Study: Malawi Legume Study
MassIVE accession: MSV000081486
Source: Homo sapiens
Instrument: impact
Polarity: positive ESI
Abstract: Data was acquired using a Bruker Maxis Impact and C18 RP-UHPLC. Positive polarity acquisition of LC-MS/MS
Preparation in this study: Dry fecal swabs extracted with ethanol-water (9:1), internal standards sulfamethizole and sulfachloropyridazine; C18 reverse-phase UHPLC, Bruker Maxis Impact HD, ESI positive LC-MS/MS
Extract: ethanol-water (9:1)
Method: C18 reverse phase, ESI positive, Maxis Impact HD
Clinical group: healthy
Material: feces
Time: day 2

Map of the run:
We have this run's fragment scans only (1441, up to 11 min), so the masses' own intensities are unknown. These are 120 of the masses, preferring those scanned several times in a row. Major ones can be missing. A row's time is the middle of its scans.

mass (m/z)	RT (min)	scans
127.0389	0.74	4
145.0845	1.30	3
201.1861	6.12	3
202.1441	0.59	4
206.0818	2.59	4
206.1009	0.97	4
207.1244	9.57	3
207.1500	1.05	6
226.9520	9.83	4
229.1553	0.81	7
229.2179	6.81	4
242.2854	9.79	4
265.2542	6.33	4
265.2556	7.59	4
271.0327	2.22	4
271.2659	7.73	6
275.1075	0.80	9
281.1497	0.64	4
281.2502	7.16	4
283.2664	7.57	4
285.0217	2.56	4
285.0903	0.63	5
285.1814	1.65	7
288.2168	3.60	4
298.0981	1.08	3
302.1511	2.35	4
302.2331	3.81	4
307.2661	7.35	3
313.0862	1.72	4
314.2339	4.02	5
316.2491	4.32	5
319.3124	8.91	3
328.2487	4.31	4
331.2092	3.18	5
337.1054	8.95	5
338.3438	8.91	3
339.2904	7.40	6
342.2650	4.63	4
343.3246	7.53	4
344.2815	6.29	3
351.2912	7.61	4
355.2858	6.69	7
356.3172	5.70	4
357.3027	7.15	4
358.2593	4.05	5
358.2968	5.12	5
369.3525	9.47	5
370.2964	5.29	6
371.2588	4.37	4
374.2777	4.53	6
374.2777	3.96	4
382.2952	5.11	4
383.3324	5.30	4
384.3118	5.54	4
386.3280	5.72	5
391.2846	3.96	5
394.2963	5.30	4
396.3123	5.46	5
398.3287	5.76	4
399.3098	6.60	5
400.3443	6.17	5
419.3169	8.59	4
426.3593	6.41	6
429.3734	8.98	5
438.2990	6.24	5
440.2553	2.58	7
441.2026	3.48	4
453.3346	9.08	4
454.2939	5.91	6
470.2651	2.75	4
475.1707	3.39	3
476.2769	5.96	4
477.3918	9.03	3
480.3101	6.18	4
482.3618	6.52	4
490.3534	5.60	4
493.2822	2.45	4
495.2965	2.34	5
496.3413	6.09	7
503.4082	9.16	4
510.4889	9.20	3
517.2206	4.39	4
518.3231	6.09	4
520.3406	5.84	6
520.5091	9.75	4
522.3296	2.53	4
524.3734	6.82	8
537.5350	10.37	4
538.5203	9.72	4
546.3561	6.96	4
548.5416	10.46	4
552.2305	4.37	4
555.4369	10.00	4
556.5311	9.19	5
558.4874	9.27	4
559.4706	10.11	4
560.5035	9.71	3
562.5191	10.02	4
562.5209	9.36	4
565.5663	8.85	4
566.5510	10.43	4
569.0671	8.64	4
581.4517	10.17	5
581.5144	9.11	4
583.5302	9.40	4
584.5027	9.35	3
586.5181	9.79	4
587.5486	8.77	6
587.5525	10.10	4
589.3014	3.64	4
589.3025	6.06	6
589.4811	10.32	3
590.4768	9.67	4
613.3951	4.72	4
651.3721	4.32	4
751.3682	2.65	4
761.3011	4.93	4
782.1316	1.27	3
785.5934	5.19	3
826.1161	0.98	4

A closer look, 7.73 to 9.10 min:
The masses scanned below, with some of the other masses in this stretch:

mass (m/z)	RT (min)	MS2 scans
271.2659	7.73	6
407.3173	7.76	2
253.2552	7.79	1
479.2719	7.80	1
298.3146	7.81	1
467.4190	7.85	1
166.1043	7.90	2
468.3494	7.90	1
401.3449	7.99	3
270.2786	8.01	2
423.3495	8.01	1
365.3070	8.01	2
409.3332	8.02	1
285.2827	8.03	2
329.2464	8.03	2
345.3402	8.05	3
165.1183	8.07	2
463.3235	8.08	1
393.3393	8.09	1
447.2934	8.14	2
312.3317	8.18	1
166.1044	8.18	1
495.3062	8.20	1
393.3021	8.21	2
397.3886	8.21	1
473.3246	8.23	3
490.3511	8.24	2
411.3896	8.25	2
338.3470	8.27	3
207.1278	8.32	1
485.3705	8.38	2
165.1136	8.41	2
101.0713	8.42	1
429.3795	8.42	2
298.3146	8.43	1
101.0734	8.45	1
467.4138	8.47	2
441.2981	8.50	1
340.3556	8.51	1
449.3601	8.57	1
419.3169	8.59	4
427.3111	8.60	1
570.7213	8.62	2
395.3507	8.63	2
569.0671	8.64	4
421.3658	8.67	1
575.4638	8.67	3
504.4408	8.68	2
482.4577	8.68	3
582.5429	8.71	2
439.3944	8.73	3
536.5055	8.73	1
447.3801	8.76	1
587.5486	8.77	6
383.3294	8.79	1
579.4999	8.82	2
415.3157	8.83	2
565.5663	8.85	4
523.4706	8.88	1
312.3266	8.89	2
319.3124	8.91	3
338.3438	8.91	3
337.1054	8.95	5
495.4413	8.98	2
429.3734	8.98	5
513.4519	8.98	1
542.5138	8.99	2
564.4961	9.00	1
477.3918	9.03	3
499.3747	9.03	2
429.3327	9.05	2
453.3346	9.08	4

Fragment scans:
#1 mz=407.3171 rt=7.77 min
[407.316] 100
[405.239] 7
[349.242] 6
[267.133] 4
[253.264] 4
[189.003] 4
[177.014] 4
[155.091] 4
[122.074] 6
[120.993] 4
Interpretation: Best ion formula, uncertain: C23H44NaO4+. Another ion of the same compound would help confirm this.

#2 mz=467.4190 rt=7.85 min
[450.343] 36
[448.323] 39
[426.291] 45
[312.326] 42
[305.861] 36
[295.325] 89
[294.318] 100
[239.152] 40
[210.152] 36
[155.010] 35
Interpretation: No formula scored well. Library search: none.

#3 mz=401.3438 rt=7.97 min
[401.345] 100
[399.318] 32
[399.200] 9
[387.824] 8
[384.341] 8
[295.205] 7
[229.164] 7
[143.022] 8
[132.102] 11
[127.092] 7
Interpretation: Composition C27H45O2+; not identified further. This scan alone may not settle the call.

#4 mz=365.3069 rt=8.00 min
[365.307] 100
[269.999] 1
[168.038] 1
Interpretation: Best ion formula, uncertain: C21H42NaO3+. Another ion of the same compound would help confirm this.

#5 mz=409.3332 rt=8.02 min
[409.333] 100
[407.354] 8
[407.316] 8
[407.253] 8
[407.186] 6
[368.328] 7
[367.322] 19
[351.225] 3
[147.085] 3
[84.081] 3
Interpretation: Neutral losses: C2H2O to 367.322. Small ions: 84.081 C5H10N+. No formula scored well. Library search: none.

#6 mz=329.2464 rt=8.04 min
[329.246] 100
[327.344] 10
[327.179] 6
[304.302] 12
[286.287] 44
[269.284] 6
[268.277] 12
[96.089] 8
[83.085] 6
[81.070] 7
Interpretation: Best ion formula, uncertain: C20H34NaO2+. Another ion of the same compound would help confirm this.

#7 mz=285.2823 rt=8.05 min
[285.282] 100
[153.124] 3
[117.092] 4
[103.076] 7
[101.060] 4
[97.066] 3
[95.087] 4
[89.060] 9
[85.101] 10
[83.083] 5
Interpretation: Composition C18H37O2+; not identified further. This scan alone may not settle the call. Estimated probability 0.95.
Peak assignments:
85.101 C6H13+
95.087 C7H11+
97.066 C6H9O+
101.060 C5H9O2+ loss of C13H28
103.076 C5H11O2+ loss of C13H26
117.092 C6H13O2+ loss of C12H24
285.282 C18H37O2+ (precursor)
Candidates for C18H36O2 [M+H]+, with the chance of each:
stearic acid, CCCCCCCCCCCCCCCCCC(=O)O 8%
ethyl hexadecanoate, CCCCCCCCCCCCCCCC(=O)OCC 4%
none of these 88%

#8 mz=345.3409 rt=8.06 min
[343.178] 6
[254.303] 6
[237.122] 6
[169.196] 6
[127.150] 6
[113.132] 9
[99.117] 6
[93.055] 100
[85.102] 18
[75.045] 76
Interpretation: Small ions: 169.196 C12H25+, 113.132 C8H17+, 99.117 C7H15+, 85.102 C6H13+, 75.045 C3H7O2+. No formula scored well. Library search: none.

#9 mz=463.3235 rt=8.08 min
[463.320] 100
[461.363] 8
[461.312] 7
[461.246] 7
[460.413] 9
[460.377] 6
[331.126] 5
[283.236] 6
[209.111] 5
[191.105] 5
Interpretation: Best ion formula, uncertain: C29H44NaO3+. Another ion of the same compound would help confirm this.

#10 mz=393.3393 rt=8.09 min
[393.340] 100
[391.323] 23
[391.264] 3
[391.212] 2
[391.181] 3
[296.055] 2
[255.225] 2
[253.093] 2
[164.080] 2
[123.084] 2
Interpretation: Ranked ion formulas (unconfirmed): C25H45O3+ 0.14. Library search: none.

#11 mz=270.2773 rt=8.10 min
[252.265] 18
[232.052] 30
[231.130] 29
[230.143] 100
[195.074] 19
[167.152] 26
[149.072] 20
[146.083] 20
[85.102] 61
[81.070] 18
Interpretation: Best ion formula, uncertain: C17H36NO+. This scan alone may not settle the call.

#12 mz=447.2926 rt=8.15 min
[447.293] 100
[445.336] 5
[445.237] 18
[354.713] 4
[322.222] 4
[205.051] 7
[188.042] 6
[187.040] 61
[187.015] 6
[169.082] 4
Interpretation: Ion C28H40NaO3+, likely [M+Na]+ of C28H40O3; structure open. This scan alone may not settle the call. Estimated probability 0.77.
Peak assignments:
187.040 C11H7O3+
447.293 C28H40NaO3+ (precursor)

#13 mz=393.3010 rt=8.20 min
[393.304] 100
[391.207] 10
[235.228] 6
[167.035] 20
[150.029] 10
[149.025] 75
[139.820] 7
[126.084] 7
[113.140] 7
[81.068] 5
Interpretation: Best ion formula, uncertain: C24H41O4+. This scan alone may not settle the call. Estimated probability 0.88.
Peak assignments:
149.025 C8H5O3+
167.035 C8H7O4+
393.304 C24H41O4+ (precursor)

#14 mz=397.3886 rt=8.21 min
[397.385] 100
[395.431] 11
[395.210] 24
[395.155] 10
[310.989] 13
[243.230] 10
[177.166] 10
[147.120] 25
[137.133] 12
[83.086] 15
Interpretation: Small ions: 137.133 C10H17+, 83.086 C6H11+. No formula scored well. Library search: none.

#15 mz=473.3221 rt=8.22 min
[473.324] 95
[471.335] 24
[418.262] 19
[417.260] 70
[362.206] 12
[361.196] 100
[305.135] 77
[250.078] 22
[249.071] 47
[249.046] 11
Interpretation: Neutral losses: C4H8 to 417.260. Ranked ion formulas (unconfirmed): C24H45N2O7+ 0.12. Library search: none.

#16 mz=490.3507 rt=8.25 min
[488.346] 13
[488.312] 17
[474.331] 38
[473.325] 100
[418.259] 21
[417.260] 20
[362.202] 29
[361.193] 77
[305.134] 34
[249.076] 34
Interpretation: Best ion formula, uncertain: C29H48NO5+. Another ion of the same compound would help confirm this.

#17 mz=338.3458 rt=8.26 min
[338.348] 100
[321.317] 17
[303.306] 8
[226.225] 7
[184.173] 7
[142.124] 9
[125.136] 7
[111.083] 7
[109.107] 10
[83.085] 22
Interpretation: Neutral losses: NH3 to 321.317. Small ions: 142.124 C8H16NO+, 83.085 C6H11+. No formula scored well. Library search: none.

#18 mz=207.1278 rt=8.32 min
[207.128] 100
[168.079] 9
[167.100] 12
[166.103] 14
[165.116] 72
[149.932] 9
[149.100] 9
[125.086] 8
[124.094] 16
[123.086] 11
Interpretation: Neutral losses: C2H2O to 165.116. No formula scored well. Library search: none.

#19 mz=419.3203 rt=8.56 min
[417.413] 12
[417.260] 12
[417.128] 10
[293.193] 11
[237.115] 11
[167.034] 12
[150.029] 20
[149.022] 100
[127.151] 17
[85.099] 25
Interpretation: Composition C26H43O4+; not identified further. This scan alone may not settle the call. Much of the strong signal is not assigned to this ion.

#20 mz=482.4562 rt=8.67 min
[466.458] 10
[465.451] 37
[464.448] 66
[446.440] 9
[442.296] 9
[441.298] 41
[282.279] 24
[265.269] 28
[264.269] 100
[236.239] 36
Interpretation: [M+H]+ of Cer 30:1;O2, C30H59NO3 (rule-based lipid annotation).
Peak assignments:
236.239 C16H30N+
264.269 C18H34N+
282.279 C18H36NO+
446.440 C30H56NO+ loss of 2 H2O
464.448 C30H58NO2+ loss of H2O

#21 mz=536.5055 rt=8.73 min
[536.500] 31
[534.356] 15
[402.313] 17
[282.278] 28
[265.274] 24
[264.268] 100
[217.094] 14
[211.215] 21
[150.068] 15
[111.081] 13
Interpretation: Level 3: Cer 18:1;O2/16:1 | C34H65NO3 | [M+H]+.
Peak assignments:
111.081 C7H11O+
264.268 C18H34N+
282.278 C18H36NO+
536.500 C34H66NO3+ (precursor)

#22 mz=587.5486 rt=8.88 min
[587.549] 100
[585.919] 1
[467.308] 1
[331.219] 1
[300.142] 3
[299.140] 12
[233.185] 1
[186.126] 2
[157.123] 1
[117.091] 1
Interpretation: Composition C36H72N2NaO2+; not identified further. Another ion of the same compound would help confirm this.

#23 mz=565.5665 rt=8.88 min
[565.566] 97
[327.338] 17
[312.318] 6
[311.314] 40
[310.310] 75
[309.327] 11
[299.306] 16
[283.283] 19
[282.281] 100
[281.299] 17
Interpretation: [M+H]+ of C36H72N2O2; probably N-[2-(hexadecanoylamino)ethyl]octadecanamide, CCCCCCCCCCCCCCCCCC(=O)NCCNC(=O)CCCCCCCCCCCCCCC or a near isomer. Estimated probability 0.71.
Peak assignments:
282.281 C18H36NO+
299.306 C18H39N2O+
309.327 C20H41N2+
310.310 C20H40NO+
327.338 C20H43N2O+
565.566 C36H73N2O2+ (precursor)

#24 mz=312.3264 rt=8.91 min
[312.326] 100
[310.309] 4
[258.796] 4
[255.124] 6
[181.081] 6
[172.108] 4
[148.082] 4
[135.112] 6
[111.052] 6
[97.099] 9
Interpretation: Best ion formula, uncertain: C20H42NO+. This scan alone may not settle the call.

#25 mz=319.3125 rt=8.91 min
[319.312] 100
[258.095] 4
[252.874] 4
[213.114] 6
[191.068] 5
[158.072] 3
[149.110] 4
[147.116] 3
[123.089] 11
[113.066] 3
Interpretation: Best ion formula, uncertain: C21H39N2+. This scan alone may not settle the call.

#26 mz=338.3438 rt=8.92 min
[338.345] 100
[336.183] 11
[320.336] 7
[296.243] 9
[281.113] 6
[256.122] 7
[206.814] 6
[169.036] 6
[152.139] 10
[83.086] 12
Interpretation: Best ion formula, uncertain: C22H44NO+. This scan alone may not settle the call.

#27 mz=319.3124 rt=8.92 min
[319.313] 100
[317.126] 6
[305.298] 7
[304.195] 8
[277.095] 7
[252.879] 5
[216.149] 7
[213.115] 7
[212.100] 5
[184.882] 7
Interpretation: Best ion formula, uncertain: C21H39N2+. This scan alone may not settle the call.

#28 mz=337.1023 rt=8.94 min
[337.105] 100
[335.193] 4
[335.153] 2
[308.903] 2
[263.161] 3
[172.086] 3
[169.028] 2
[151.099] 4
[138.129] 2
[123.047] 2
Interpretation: Best ion formula, uncertain: C18H18NaO5+. This scan alone may not settle the call.

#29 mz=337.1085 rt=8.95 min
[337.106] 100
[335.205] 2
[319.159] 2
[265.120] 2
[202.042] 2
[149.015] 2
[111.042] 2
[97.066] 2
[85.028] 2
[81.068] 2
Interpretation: Best ion formula, uncertain: C18H18NaO5+. This scan alone may not settle the call.

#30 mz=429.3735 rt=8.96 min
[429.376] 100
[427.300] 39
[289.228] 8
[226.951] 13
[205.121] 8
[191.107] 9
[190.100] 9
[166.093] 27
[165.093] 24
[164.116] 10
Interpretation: Composition C29H49O2+; not identified further. This scan alone may not settle the call.

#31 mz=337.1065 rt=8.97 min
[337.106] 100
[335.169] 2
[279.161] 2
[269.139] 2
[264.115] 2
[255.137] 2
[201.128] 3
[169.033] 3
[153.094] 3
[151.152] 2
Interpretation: Best ion formula, uncertain: C18H18NaO5+. This scan alone may not settle the call.

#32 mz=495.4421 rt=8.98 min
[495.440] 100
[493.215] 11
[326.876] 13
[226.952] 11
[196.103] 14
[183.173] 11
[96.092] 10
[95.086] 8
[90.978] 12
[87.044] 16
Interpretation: Best ion formula, uncertain: C31H59O4+. Another ion of the same compound would help confirm this.

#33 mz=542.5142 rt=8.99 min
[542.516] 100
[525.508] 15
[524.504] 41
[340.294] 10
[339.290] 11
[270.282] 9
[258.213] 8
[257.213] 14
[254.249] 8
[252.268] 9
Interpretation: Ion C33H68NO4+, likely [M+H]+ of C33H67NO4; structure open. Estimated probability 0.79. Class: Sphingolipids.
Peak assignments:
252.268 C17H34N+
254.249 C16H32NO+
257.213 C15H29O3+
524.504 C33H66NO3+ loss of H2O
542.516 C33H68NO4+ (precursor)

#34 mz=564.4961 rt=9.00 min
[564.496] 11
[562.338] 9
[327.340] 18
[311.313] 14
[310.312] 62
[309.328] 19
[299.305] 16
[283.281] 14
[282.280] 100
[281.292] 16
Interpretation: Appears at about the same time as scan 33, and the two masses fit one molecule, C33H67NO4, as [M+H]+ there and [M+Na]+ here. Tentatively the lipid Cer 33:0;O3 (C33H67NO4, [M+Na]+). Another ion of the same compound would help confirm this. Estimated probability 0.67.
Peak assignments:
282.280 C18H36NO+
310.312 C20H40NO+
564.496 C33H67NNaO4+ (precursor)

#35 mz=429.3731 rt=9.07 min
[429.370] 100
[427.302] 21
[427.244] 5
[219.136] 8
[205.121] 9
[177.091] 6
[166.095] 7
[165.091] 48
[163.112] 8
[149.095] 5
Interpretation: Ion C29H49O2+, likely [M+H]+ of C29H48O2; structure open. Estimated probability 0.85. Class: Prenol lipids.
Peak assignments:
149.095 C10H13O+
163.112 C11H15O+
165.091 C10H13O2+
177.091 C11H13O2+
205.121 C13H17O2+
219.136 C14H19O2+
429.370 C29H49O2+ (precursor)
Candidates for C29H48O2 [M+H]+, with the chance of each:
Cc1c(C)c2c(c(C)c1O)CCC(C)(C=CCC(C)CCCC(C)CCCC(C)C)O2 25%
Cc1c(C)c2c(c(C)c1O)CCC(C)(CCCC(C)CCCC(C)CCC1CC1C)O2 4%
C=C(C)C(CCC(C)CCCC(C)C)CCC1(C)CCc2c(C)c(O)c(C)c(C)c2O1 3%
none of these 68%

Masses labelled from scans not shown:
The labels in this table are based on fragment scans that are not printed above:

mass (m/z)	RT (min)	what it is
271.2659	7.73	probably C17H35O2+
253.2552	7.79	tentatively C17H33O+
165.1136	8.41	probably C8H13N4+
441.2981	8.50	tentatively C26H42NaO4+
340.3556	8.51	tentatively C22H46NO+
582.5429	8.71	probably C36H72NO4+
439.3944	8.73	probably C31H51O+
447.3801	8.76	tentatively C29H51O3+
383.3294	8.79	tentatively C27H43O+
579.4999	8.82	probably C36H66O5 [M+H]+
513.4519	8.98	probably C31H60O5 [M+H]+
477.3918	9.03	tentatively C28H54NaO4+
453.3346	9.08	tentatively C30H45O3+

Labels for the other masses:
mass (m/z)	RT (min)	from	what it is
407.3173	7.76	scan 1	tentatively C23H44NaO4+
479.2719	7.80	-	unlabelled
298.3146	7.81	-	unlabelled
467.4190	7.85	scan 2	unlabelled
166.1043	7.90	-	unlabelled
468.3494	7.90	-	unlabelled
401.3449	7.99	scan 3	probably C27H45O2+
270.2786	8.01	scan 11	tentatively C17H36NO+
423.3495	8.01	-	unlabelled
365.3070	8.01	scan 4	tentatively C21H42NaO3+
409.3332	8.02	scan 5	unlabelled
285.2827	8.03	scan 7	probably C18H37O2+
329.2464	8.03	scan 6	tentatively C20H34NaO2+
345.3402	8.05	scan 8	unlabelled
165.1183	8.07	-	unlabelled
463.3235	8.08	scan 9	tentatively C29H44NaO3+
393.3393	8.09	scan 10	unlabelled
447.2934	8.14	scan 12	probably C28H40O3 [M+Na]+
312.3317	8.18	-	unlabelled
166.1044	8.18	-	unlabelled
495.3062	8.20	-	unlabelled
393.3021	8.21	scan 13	tentatively C24H41O4+
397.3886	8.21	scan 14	unlabelled
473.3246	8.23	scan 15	unlabelled
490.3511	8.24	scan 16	tentatively C29H48NO5+
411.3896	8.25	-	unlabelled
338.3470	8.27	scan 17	unlabelled
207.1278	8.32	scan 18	unlabelled
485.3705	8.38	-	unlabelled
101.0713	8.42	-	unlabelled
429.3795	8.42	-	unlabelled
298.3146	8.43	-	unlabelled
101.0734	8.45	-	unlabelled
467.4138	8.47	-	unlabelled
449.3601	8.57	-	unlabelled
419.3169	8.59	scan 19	probably C26H43O4+ (the spectrum may be mixed)
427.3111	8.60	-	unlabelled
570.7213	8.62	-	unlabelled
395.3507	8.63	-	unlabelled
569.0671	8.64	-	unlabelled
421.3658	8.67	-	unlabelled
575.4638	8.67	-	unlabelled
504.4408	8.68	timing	probably [M+Na]+ of the molecule that gives 482.4577 (Cer 30:1;O2)
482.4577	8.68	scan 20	Cer 30:1;O2, C30H59NO3 [M+H]+
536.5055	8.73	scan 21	Cer 18:1;O2/16:1, C34H65NO3 [M+H]+
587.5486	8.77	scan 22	probably C36H72N2NaO2+
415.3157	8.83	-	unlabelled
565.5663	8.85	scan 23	likely N-[2-(hexadecanoylamino)ethyl]octadecanamide or an isomer, C36H72N2O2 [M+H]+, usually a lab contaminant
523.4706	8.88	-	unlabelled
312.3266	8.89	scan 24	tentatively C20H42NO+
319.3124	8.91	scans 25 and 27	tentatively C21H39N2+
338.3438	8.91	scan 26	tentatively C22H44NO+
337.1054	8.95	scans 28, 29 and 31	tentatively C18H18NaO5+
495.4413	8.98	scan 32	tentatively C31H59O4+
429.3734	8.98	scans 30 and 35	probably C29H48O2 [M+H]+
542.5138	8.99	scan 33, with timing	probably [M+H]+ of the molecule that gives 564.4961 (tentatively Cer 33:0;O3)
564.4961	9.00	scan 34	tentatively Cer 33:0;O3, C33H67NO4 [M+Na]+
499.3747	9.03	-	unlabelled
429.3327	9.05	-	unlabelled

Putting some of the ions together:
- At 8.68 min, 2 masses probably come from one molecule, Cer 30:1;O2 (C30H59NO3): 482.4577 [M+H]+ and 504.4408 [M+Na]+.
- At 9.00 min, 2 masses probably come from one molecule, tentatively Cer 33:0;O3 (C33H67NO4): 564.4961 [M+Na]+ and 542.5138 [M+H]+.